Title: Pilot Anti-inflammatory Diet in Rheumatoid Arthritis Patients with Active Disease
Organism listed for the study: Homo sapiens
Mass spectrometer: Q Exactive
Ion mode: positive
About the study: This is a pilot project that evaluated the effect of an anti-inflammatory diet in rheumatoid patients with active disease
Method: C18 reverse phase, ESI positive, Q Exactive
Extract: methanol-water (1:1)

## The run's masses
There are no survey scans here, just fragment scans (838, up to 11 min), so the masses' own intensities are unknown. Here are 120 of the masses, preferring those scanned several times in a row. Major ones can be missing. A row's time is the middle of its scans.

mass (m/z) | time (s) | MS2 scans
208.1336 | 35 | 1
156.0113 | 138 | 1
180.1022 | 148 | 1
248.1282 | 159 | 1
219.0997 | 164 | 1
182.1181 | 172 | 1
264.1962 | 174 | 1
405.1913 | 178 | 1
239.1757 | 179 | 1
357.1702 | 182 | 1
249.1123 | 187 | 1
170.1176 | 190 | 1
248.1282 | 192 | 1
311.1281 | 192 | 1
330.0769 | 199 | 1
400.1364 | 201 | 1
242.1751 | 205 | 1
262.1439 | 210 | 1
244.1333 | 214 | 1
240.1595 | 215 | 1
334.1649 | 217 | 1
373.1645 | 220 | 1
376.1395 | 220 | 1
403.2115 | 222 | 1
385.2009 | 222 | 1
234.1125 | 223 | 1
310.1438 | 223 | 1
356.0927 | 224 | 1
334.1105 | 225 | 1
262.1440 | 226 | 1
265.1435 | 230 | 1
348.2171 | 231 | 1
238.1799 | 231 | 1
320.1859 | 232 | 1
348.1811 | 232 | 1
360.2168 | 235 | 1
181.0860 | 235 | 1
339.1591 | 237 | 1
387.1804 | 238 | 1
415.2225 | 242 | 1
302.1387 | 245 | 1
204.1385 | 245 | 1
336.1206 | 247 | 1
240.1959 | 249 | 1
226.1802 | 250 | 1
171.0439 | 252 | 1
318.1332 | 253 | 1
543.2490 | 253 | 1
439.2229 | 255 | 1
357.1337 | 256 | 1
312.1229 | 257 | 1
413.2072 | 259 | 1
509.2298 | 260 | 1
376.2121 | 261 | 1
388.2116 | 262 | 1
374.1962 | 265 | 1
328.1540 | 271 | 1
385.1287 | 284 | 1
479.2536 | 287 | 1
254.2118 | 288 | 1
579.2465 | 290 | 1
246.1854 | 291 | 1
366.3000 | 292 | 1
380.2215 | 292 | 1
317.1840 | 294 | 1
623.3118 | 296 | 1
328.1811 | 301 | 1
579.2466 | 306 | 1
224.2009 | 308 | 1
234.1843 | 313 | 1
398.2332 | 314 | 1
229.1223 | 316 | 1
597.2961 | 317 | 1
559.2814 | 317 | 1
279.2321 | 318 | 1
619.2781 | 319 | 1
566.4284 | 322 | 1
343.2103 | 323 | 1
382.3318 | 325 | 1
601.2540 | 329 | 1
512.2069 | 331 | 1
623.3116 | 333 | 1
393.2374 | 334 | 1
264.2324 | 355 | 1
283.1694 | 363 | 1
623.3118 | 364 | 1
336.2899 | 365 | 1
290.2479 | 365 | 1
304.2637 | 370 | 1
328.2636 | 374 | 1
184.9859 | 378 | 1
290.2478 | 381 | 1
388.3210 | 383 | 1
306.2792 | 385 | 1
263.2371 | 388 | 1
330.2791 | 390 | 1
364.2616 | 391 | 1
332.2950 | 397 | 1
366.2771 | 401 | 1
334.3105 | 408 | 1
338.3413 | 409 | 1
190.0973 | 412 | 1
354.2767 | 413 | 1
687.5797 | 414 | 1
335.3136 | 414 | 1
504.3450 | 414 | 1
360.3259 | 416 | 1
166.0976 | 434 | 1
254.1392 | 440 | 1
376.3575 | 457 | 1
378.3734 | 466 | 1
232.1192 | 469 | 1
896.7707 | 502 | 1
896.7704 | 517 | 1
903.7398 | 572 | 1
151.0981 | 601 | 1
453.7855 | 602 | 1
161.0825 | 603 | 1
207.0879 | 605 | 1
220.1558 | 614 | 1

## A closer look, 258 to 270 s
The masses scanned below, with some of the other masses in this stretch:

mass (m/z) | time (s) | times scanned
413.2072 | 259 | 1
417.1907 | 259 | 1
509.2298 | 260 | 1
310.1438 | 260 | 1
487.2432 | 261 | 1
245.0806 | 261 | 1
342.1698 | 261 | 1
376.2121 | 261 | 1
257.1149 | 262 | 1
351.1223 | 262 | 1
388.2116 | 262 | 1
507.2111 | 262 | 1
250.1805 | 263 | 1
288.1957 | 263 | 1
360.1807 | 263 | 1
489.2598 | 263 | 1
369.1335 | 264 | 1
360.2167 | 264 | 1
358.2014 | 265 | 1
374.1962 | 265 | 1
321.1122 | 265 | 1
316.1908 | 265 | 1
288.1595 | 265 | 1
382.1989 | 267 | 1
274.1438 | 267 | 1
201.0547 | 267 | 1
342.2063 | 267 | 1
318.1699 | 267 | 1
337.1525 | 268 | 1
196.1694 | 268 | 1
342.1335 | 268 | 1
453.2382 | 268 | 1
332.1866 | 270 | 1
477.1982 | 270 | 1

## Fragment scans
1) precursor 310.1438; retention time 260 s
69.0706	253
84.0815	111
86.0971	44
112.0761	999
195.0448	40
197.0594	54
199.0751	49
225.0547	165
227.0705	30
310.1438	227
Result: Composition C19H20NO3+; not identified further. Confidence 0.99.
Peaks:
69.0706 C5H9+
84.0815 C5H10N+
86.0971 C5H12N+
112.0761 C6H10NO+ loss of C13H10O2
195.0448 C13H7O2+ loss of C6H13NO
197.0594 C13H9O2+ loss of C6H11NO
199.0751 C13H11O2+ loss of C6H9NO
225.0547 C14H9O3+ loss of C5H11N
310.1438 C19H20NO3+ (precursor)

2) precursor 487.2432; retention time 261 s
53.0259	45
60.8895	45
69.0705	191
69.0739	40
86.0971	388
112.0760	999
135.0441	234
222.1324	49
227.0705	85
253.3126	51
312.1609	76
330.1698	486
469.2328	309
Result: Mass differences fit H2O to 469.2328. By mass alone: 112.0760 C6H10NO+, 86.0971 C5H12N+, 69.0705 C5H9+. Formula candidates: C26H35N2O7+, score 0.47. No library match.

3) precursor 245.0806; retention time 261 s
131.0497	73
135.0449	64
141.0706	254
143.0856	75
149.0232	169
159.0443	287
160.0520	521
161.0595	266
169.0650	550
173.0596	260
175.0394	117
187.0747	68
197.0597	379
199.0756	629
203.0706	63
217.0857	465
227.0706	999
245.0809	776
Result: C14H13O4+; most likely C14H12O4 as [M+H]+. No structure assigned. Confidence 0.73.
Peaks:
131.0497 C9H7O+ loss of C5H6O3
135.0449 C8H7O2+ loss of C6H6O2
141.0706 C11H9+ loss of C3H4O4
143.0856 C11H11+ loss of C3H2O4
149.0232 C8H5O3+ loss of C6H8O
159.0443 C10H7O2+ loss of C4H6O2
160.0520 C10H8O2+•
161.0595 C10H9O2+ loss of C4H4O2
169.0650 C12H9O+ loss of C2H4O3
173.0596 C11H9O2+ loss of C3H4O2
175.0394 C10H7O3+ loss of C4H6O
197.0597 C13H9O2+ loss of CH4O2
199.0756 C13H11O2+ loss of CH2O2
203.0706 C12H11O3+ loss of C2H2O
217.0857 C13H13O3+ loss of CO
227.0706 C14H11O3+ loss of H2O
245.0809 C14H13O4+ (precursor)

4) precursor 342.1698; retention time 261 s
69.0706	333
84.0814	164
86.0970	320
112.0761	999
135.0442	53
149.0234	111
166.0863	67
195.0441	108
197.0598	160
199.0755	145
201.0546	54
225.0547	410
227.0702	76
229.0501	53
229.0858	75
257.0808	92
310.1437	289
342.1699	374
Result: Composition C20H24NO4+; not identified further. Another ion of the same compound would help confirm this. Confidence 0.95.
Peaks:
69.0706 C5H9+
84.0814 C5H10N+
86.0970 C5H12N+
112.0761 C6H10NO+
135.0442 C8H7O2+
149.0234 C8H5O3+ loss of C12H19NO
166.0863 C9H12NO2+ loss of C11H12O2
195.0441 C13H7O2+ loss of C7H17NO2
197.0598 C13H9O2+ loss of C7H15NO2
199.0755 C13H11O2+ loss of C7H13NO2
201.0546 C12H9O3+ loss of C8H15NO
225.0547 C14H9O3+ loss of C6H15NO
227.0702 C14H11O3+ loss of C6H13NO
229.0501 C13H9O4+ loss of C7H15N
229.0858 C14H13O3+ loss of C6H11NO
257.0808 C15H13O4+ loss of C5H11N
310.1437 C19H20NO3+ loss of CH4O
342.1699 C20H24NO4+ (precursor)

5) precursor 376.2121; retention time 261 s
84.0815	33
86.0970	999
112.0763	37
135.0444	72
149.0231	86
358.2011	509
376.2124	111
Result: Tentatively O=C(C=CCCCCC(O)C(O)c1ccc2c(c1)OCO2)N1CCCCC1 (C21H29NO5, [M+H]+). Confidence 0.53. Class: Benzodioxoles.
Possible structures for C21H29NO5 [M+H]+ (probability):
0.53 O=C(C=CCCCCC(O)C(O)c1ccc2c(c1)OCO2)N1CCCCC1
0.47 something else
Peaks:
86.0970 C5H12N+
135.0444 C8H7O2+
149.0231 C8H5O3+
358.2011 C21H28NO4+ loss of H2O
376.2124 C21H30NO5+ (precursor)

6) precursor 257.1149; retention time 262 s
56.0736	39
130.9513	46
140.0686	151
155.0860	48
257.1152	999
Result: Composition C14H18NaO3+; not identified further. Another ion of the same compound would help confirm this.

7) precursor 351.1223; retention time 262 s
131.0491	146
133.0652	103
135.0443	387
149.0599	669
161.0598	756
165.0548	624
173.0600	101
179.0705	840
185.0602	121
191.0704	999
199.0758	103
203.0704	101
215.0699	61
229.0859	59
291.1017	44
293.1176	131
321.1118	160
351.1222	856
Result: Composition C21H19O5+; not identified further. Confidence 0.98.
Peaks:
131.0491 C9H7O+
133.0652 C9H9O+
135.0443 C8H7O2+
149.0599 C9H9O2+
161.0598 C10H9O2+ loss of C11H10O3
165.0548 C9H9O3+ loss of C12H10O2
173.0600 C11H9O2+ loss of C10H10O3
179.0705 C10H11O3+ loss of C11H8O2
185.0602 C12H9O2+ loss of C9H10O3
191.0704 C11H11O3+ loss of C10H8O2
199.0758 C13H11O2+ loss of C8H8O3
203.0704 C12H11O3+ loss of C9H8O2
215.0699 C13H11O3+ loss of C8H8O2
229.0859 C14H13O3+ loss of C7H6O2
291.1017 C19H15O3+ loss of C2H4O2
293.1176 C19H17O3+ loss of C2H2O2
321.1118 C20H17O4+ loss of CH2O
351.1222 C21H19O5+ (precursor)

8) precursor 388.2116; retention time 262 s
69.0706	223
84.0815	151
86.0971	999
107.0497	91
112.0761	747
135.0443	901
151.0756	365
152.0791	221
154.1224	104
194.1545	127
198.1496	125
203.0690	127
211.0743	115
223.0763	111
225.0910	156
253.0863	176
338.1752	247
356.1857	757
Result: C22H30NO5+; most likely C22H29NO5 as [M+H]+. No structure assigned. Confidence 0.95. Class: Benzodioxoles.
Peaks:
69.0706 C5H9+
84.0815 C5H10N+
86.0971 C5H12N+
107.0497 C7H7O+
112.0761 C6H10NO+
135.0443 C8H7O2+
151.0756 C9H11O2+
154.1224 C9H16NO+
194.1545 C12H20NO+ loss of C10H10O4
198.1496 C11H20NO2+ loss of C11H10O3
225.0910 C15H13O2+ loss of C7H17NO3
338.1752 C21H24NO3+
356.1857 C21H26NO4+ loss of CH4O

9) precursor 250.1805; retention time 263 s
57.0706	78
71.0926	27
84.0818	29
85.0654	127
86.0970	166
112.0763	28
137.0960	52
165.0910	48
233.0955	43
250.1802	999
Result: A weak lead: FA 10:3;O amide of piperidine, C15H23NO2, [M+H]+. Confidence 0.62.
Peaks:
57.0706 C4H9+ loss of C11H15NO2
84.0818 C5H10N+ loss of C10H14O2
85.0654 C5H9O+ loss of C10H15NO
86.0970 C5H12N+ loss of C10H12O2
112.0763 C6H10NO+ loss of C9H14O
137.0960 C9H13O+ loss of C6H11NO
165.0910 C10H13O2+ loss of C5H11N
250.1802 C15H24NO2+ (precursor)

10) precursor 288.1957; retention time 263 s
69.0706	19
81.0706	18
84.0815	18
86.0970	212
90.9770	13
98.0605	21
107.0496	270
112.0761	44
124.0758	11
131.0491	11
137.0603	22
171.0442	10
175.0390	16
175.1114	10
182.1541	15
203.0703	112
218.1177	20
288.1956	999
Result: Ion formula probably C18H26NO2+. Confidence 0.87.
Peaks:
69.0706 C5H9+
81.0706 C6H9+
84.0815 C5H10N+
86.0970 C5H12N+
98.0605 C5H8NO+ loss of C13H18O
107.0496 C7H7O+ loss of C11H19NO
112.0761 C6H10NO+ loss of C12H16O
131.0491 C9H7O+ loss of C9H19NO
137.0603 C8H9O2+ loss of C10H17N
182.1541 C11H20NO+ loss of C7H6O
218.1177 C13H16NO2+ loss of C5H10
288.1956 C18H26NO2+ (precursor)

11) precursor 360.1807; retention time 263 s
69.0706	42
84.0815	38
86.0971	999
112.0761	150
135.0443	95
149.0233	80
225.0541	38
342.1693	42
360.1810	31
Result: C20H26NO5+; most likely C20H25NO5 as [M+H]+. No structure assigned. Confidence 0.94. Class: Benzodioxoles.
Possible structures for C20H25NO5 [M+H]+ (probability):
0.06 COC(C=CC=CC(=O)N1CCCCC1)C(O)c1ccc2c(c1)OCO2 (in silico)
0.05 O=C(C=CC(O)C(O)CC=Cc1ccc2c(c1)OCO2)N1CCCCC1 (in silico)
0.03 O=C(C=CC=CCC(O)C(O)c1ccc2c(c1)OCO2)N1CCCCC1 (in silico)
0.86 something else
Peaks:
69.0706 C5H9+
86.0971 C5H12N+
112.0761 C6H10NO+
135.0443 C8H7O2+
149.0233 C8H5O3+
360.1810 C20H26NO5+ (precursor)

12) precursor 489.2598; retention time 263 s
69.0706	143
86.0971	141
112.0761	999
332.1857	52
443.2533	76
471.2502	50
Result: Formula candidates: C26H37N2O7+, score 0.90. If right, neutral C26H36N2O7, [M+H]+. Assuming C26H37N2O7+: assigned ions: 471.2502 C26H35N2O6+, 332.1857 C19H26NO4+, 112.0761 C6H10NO+, 86.0971 C5H12N+, 69.0706 C5H9+. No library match.

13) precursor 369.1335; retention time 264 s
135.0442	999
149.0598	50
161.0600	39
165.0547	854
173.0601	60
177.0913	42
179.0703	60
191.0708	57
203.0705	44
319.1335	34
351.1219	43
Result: Composition C21H21O6+; not identified further. Another ion of the same compound would help confirm this. Confidence 0.94.
Peaks:
135.0442 C8H7O2+
149.0598 C9H9O2+
165.0547 C9H9O3+
173.0601 C11H9O2+ loss of C10H12O4
177.0913 C11H13O2+ loss of C10H8O4
179.0703 C10H11O3+ loss of C11H10O3
191.0708 C11H11O3+ loss of C10H10O3
203.0705 C12H11O3+ loss of C9H10O3

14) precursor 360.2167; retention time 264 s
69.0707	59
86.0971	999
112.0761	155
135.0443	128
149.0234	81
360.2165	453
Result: Composition C21H30NO4+; not identified further. Confidence 1.00. Class: Benzodioxoles.
Peaks:
69.0707 C5H9+
86.0971 C5H12N+
112.0761 C6H10NO+
135.0443 C8H7O2+
149.0234 C8H5O3+
360.2165 C21H30NO4+ (precursor)

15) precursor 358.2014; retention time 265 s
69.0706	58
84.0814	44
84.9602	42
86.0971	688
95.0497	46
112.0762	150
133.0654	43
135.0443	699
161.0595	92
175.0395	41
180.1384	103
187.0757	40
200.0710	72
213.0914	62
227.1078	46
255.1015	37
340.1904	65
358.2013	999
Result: Appears at about the same time as scan 5, and the two masses fit one molecule, C21H29NO5, as [M+H]+ there and [M+H-H2O]+ here. So this ion is probably C21H28NO4+.
Peaks:
69.0706 C5H9+
84.0814 C5H10N+
86.0971 C5H12N+
95.0497 C6H7O+
112.0762 C6H10NO+
133.0654 C9H9O+
135.0443 C8H7O2+
161.0595 C10H9O2+ loss of C11H19NO2
175.0395 C10H7O3+ loss of C11H21NO
180.1384 C11H18NO+ loss of C10H10O3
187.0757 C12H11O2+ loss of C9H17NO2
200.0710 C12H10NO2+ loss of C9H18O2
213.0914 C14H13O2+ loss of C7H15NO2
227.1078 C15H15O2+ loss of C6H13NO2
255.1015 C16H15O3+ loss of C5H13NO
340.1904 C21H26NO3+ loss of H2O
358.2013 C21H28NO4+ (precursor)

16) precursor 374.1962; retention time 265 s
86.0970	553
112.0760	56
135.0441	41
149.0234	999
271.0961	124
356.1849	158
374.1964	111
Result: C21H28NO5+; most likely C21H27NO5 as [M+H]+. No structure assigned. Confidence 0.96. Class: Benzodioxoles.
Possible structures for C21H27NO5 [M+H]+ (probability):
0.19 O=C(c1ccc2c(c1)OCO2)C(O)CCCCC=CC(=O)N1CCCCC1 (in silico)
0.81 something else
Peaks:
86.0970 C5H12N+
112.0760 C6H10NO+
135.0441 C8H7O2+
149.0234 C8H5O3+
271.0961 C16H15O4+ loss of C5H13NO
374.1964 C21H28NO5+ (precursor)

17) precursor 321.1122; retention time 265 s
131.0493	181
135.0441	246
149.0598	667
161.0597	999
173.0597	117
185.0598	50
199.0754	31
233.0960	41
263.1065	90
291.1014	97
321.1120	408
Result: Composition C20H17O4+; not identified further. Confidence 0.99.
Peaks:
131.0493 C9H7O+ loss of C11H10O3
135.0441 C8H7O2+ loss of C12H10O2
149.0598 C9H9O2+ loss of C11H8O2
161.0597 C10H9O2+ loss of C10H8O2
173.0597 C11H9O2+ loss of C9H8O2
185.0598 C12H9O2+ loss of C8H8O2
233.0960 C17H13O+ loss of C3H4O3
263.1065 C18H15O2+ loss of C2H2O2
291.1014 C19H15O3+ loss of CH2O
321.1120 C20H17O4+ (precursor)

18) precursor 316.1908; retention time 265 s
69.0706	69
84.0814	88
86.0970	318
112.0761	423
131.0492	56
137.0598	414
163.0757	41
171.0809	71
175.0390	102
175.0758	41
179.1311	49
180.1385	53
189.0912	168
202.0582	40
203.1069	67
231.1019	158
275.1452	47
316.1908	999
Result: C19H26NO3+; most likely C19H25NO3 as [M+H]+. No structure assigned. Confidence 0.88. Class: Phenols.
Possible structures for C19H25NO3 [M+H]+ (probability):
0.18 COc1cc(CCC=CC=CC(=O)N2CCCCC2)ccc1O (in silico)
0.82 something else
Peaks:
69.0706 C5H9+
84.0814 C5H10N+
86.0970 C5H12N+
112.0761 C6H10NO+
131.0492 C9H7O+ loss of C10H19NO2
137.0598 C8H9O2+ loss of C11H17NO
163.0757 C10H11O2+ loss of C9H15NO
171.0809 C12H11O+ loss of C7H15NO2
175.0390 C10H7O3+ loss of C9H19N
175.0758 C11H11O2+ loss of C8H15NO
179.1311 C11H17NO+•
180.1385 C11H18NO+ loss of C8H8O2
189.0912 C12H13O2+ loss of C7H13NO
203.1069 C13H15O2+ loss of C6H11NO
231.1019 C14H15O3+ loss of C5H11N
316.1908 C19H26NO3+ (precursor)

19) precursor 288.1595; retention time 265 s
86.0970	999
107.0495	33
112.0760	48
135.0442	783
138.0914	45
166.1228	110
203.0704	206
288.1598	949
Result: [M+H]+, C17H21NO3, O=C(C=CCCc1ccc2c(c1)OCO2)N1CCCCC1, Piperanine [level 2]. Compound class: Benzodioxoles.
Peaks:
86.0970 C5H12N+ (*N1CCCCC1)
112.0760 C6H10NO+ (*C(=O)N1CCCCC1)
135.0442 C8H7O2+ methylenedioxybenzyl or methoxybenzoyl
203.0704 C12H11O3+ (*C(=O)C=CCCc1ccc2c(c1)OCO2)
288.1598 C17H22NO3+ (precursor)

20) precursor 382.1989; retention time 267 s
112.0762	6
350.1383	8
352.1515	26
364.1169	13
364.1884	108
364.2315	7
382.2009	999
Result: C21H29NNaO4+; most likely C21H29NO4 as [M+Na]+. No structure assigned. Confidence 0.93. Class: Benzodioxoles. Another ion of the same compound would help confirm this.
Peaks:
112.0762 C6H10NO+
352.1515 C19H23NNaO4+ loss of C2H6
364.1884 C21H27NNaO3+ loss of H2O
382.2009 C21H29NNaO4+ (precursor)

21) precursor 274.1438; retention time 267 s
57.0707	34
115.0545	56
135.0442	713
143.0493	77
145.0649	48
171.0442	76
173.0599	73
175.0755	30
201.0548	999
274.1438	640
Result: C16H19NO3, seen as [M+H]+. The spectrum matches Piperlonguminine, C(NC(=O)C=CC=Cc1ccc2c(c1)OCO2)C(C)C (MSI level 2). Compound class: Benzodioxoles.
Peaks:
57.0707 C4H9+ (*CC(C)C)
115.0545 C9H7+ loss of C7H13NO3
135.0442 C8H7O2+ loss of C8H13NO
143.0493 C10H7O+ loss of C6H13NO2
145.0649 C10H9O+ loss of C6H11NO2
171.0442 C11H7O2+ loss of C5H13NO
173.0599 C11H9O2+ (*C=CC=Cc1ccc2c(c1)OCO2)
175.0755 C11H11O2+ (*C=CC=Cc1ccc2c(c1)OCO2)
201.0548 C12H9O3+ (*C(=O)C=CC=Cc1ccc2c(c1)OCO2)
274.1438 C16H20NO3+ (precursor)

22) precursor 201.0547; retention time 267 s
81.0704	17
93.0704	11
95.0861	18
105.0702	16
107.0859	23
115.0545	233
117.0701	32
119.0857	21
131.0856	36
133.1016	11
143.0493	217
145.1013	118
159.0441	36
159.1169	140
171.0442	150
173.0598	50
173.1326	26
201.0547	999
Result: [M+H-H2O]+ of C12H10O4, probably Piperic Acid, O=C(O)C=CC=Cc1ccc2c(c1)OCO2. A better scan would help confirm this. Confidence 0.79.
Possible structures for C12H10O4 [M+H-H2O]+ (probability):
0.79 Piperic Acid, O=C(O)C=CC=Cc1ccc2c(c1)OCO2
0.21 something else
Peaks:
115.0545 C9H7+ loss of C3H2O3
117.0701 C9H9+ loss of C3O3
143.0493 C10H7O+ loss of C2H2O2
159.0441 C10H7O2+ loss of C2H2O
171.0442 C11H7O2+ loss of CH2O
173.0598 C11H9O2+ loss of CO
201.0547 C12H9O3+ (precursor)

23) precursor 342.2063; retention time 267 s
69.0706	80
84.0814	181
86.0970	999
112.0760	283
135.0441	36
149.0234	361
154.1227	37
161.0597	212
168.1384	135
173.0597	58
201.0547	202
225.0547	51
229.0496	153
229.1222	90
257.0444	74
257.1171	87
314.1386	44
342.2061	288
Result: Composition C21H28NO3+; not identified further. Another ion of the same compound would help confirm this. Confidence 0.97.
Peaks:
69.0706 C5H9+
84.0814 C5H10N+
86.0970 C5H12N+
112.0760 C6H10NO+
149.0234 C8H5O3+ loss of C13H23N
161.0597 C10H9O2+ loss of C11H19NO
168.1384 C10H18NO+ loss of C11H10O2
173.0597 C11H9O2+ loss of C10H19NO
201.0547 C12H9O3+ loss of C9H19N
229.1222 C15H17O2+ loss of C6H11NO
257.1171 C16H17O3+ loss of C5H11N
342.2061 C21H28NO3+ (precursor)

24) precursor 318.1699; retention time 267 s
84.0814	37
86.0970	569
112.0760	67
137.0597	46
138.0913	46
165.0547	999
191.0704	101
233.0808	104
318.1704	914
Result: Composition C18H24NO4+; not identified further. Confidence 0.99. Class: Benzodioxoles.
Peaks:
86.0970 C5H12N+
112.0760 C6H10NO+
137.0597 C8H9O2+ loss of C10H15NO2
138.0913 C8H12NO+ loss of C10H12O3
165.0547 C9H9O3+ loss of C9H15NO
191.0704 C11H11O3+ loss of C7H13NO
233.0808 C13H13O4+ loss of C5H11N
318.1704 C18H24NO4+ (precursor)

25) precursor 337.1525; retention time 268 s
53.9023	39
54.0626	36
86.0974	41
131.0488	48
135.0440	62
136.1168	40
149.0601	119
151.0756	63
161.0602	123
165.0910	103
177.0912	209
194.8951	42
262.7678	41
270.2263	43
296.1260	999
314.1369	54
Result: Ion formula probably C18H22N2NaO3+. Confidence 0.54.
Peaks:
86.0974 C5H12N+
131.0488 C9H7O+
135.0440 C8H7O2+
149.0601 C9H9O2+ loss of C9H13N2NaO
151.0756 C9H11O2+ loss of C9H11N2NaO
161.0602 C10H9O2+ loss of C8H13N2NaO
165.0910 C10H13O2+ loss of C8H9N2NaO
177.0912 C11H13O2+ loss of C7H9N2NaO
296.1260 C16H19NNaO3+ loss of C2H3N

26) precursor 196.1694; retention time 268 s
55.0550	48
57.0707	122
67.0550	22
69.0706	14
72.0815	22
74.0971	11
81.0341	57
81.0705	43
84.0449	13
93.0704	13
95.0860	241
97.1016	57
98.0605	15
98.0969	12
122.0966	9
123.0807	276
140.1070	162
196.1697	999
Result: A weak lead: FA 8:2 amide of isobutylamine, C12H21NO, [M+H]+. Confidence 0.70.
Peaks:
55.0550 C4H7+ loss of C8H15NO
57.0707 C4H9+ loss of C8H13NO
67.0550 C5H7+ loss of C7H15NO
69.0706 C5H9+ loss of C7H13NO
72.0815 C4H10N+ loss of C8H12O
74.0971 C4H12N+ loss of C8H10O
81.0341 C5H5O+ loss of C7H17N
81.0705 C6H9+ loss of C6H13NO
84.0449 C4H6NO+ loss of C8H16
93.0704 C7H9+ loss of C5H13NO
95.0860 C7H11+ loss of C5H11NO
97.1016 C7H13+ loss of C5H9NO
98.0605 C5H8NO+ loss of C7H14
98.0969 C6H12N+ loss of C6H10O
123.0807 C8H11O+ loss of C4H11N
140.1070 C8H14NO+ loss of C4H8
196.1697 C12H22NO+ (precursor)

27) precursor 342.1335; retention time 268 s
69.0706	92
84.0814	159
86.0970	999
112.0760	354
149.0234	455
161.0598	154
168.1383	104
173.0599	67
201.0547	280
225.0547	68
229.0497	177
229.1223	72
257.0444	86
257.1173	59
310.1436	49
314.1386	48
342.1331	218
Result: Ion formula probably C19H20NO5+. Confidence 0.84.
Peaks:
69.0706 C5H9+
84.0814 C5H10N+
86.0970 C5H12N+
112.0760 C6H10NO+
149.0234 C8H5O3+ loss of C11H15NO2
161.0598 C10H9O2+ loss of C9H11NO3
173.0599 C11H9O2+ loss of C8H11NO3
201.0547 C12H9O3+ loss of C7H11NO2
225.0547 C14H9O3+ loss of C5H11NO2
229.0497 C13H9O4+ loss of C6H11NO
229.1223 C15H17O2+ loss of C4H3NO3
257.0444 C14H9O5+ loss of C5H11N
257.1173 C16H17O3+ loss of C3H3NO2
314.1386 C18H20NO4+ loss of CO
342.1331 C19H20NO5+ (precursor)

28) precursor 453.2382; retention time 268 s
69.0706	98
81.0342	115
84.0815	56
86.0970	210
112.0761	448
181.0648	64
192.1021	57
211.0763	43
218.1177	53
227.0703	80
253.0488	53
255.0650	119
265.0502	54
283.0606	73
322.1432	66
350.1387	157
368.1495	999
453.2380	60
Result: C26H33N2O5+; most likely C26H32N2O5 as [M+H]+. No structure assigned. Confidence 0.84.
Peaks:
69.0706 C5H9+
81.0342 C5H5O+
84.0815 C5H10N+
86.0970 C5H12N+
112.0761 C6H10NO+
181.0648 C13H9O+
192.1021 C11H14NO2+
211.0763 C14H11O2+
218.1177 C13H16NO2+
227.0703 C14H11O3+
255.0650 C15H11O4+ loss of C11H22N2O
265.0502 C16H9O4+ loss of C10H24N2O
283.0606 C16H11O5+ loss of C10H22N2
350.1387 C21H20NO4+ loss of C5H13NO
368.1495 C21H22NO5+ loss of C5H11N
453.2380 C26H33N2O5+ (precursor)

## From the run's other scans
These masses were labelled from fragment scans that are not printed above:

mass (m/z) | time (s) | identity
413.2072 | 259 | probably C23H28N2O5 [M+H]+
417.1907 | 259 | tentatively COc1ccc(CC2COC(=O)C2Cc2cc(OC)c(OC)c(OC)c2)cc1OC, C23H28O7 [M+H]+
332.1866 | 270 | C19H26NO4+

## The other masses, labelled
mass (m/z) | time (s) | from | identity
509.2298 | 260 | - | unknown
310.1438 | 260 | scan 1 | C19H20NO3+
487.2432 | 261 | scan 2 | unknown
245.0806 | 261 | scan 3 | probably C14H12O4 [M+H]+
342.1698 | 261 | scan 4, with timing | probably [M+H-H2O]+ of the molecule that gives 360.1807 (C20H25NO5)
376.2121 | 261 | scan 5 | tentatively O=C(C=CCCCCC(O)C(O)c1ccc2c(c1)OCO2)N1CCCCC1, C21H29NO5 [M+H]+
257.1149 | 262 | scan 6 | probably C14H18NaO3+
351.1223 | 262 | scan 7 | C21H19O5+
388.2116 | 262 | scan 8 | probably C22H29NO5 [M+H]+
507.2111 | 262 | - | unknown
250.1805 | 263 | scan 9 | tentatively FA 10:3;O amide of piperidine, C15H23NO2 [M+H]+
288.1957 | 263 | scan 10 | tentatively C18H26NO2+
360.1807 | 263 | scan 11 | probably C20H25NO5 [M+H]+
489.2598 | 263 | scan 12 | unknown
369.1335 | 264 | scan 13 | probably C21H21O6+
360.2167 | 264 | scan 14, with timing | probably [M+H]+ of the molecule that gives 382.1989 (C21H29NO4)
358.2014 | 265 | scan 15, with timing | probably [M+H-H2O]+ of the molecule that gives 376.2121 (tentatively O=C(C=CCCCCC(O)C(O)c1ccc2c(c1)OCO2)N1CCCCC1)
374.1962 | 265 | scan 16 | probably C21H27NO5 [M+H]+
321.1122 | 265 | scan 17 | C20H17O4+
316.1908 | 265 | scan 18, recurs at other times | probably C19H25NO3 [M+H]+ (perhaps background, or a peak's tail)
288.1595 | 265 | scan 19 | putatively Piperanine, C17H21NO3 [M+H]+
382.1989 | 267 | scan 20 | probably C21H29NO4 [M+Na]+
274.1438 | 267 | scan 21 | putatively Piperlonguminine, C16H19NO3 [M+H]+
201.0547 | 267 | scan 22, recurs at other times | likely Piperic Acid, C12H10O4 [M+H-H2O]+ (perhaps background, or a peak's tail)
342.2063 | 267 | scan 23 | probably C21H28NO3+
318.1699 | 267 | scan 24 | C18H24NO4+
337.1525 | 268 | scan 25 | tentatively C18H22N2NaO3+
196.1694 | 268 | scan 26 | tentatively FA 8:2 amide of isobutylamine, C12H21NO [M+H]+
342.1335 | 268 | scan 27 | tentatively C19H20NO5+
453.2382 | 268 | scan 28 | probably C26H32N2O5 [M+H]+
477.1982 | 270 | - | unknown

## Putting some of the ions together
- At 261 s, 2 masses probably come from one molecule, tentatively O=C(C=CCCCCC(O)C(O)c1ccc2c(c1)OCO2)N1CCCCC1 (C21H29NO5): 376.2121 [M+H]+ and 358.2014 [M+H-H2O]+.
- At 263 s, 2 masses probably come from one molecule, C20H25NO5: 360.1807 [M+H]+ and 342.1698 [M+H-H2O]+.
- At 267 s, 2 masses probably come from one molecule, C21H29NO4: 382.1989 [M+Na]+ and 360.2167 [M+H]+.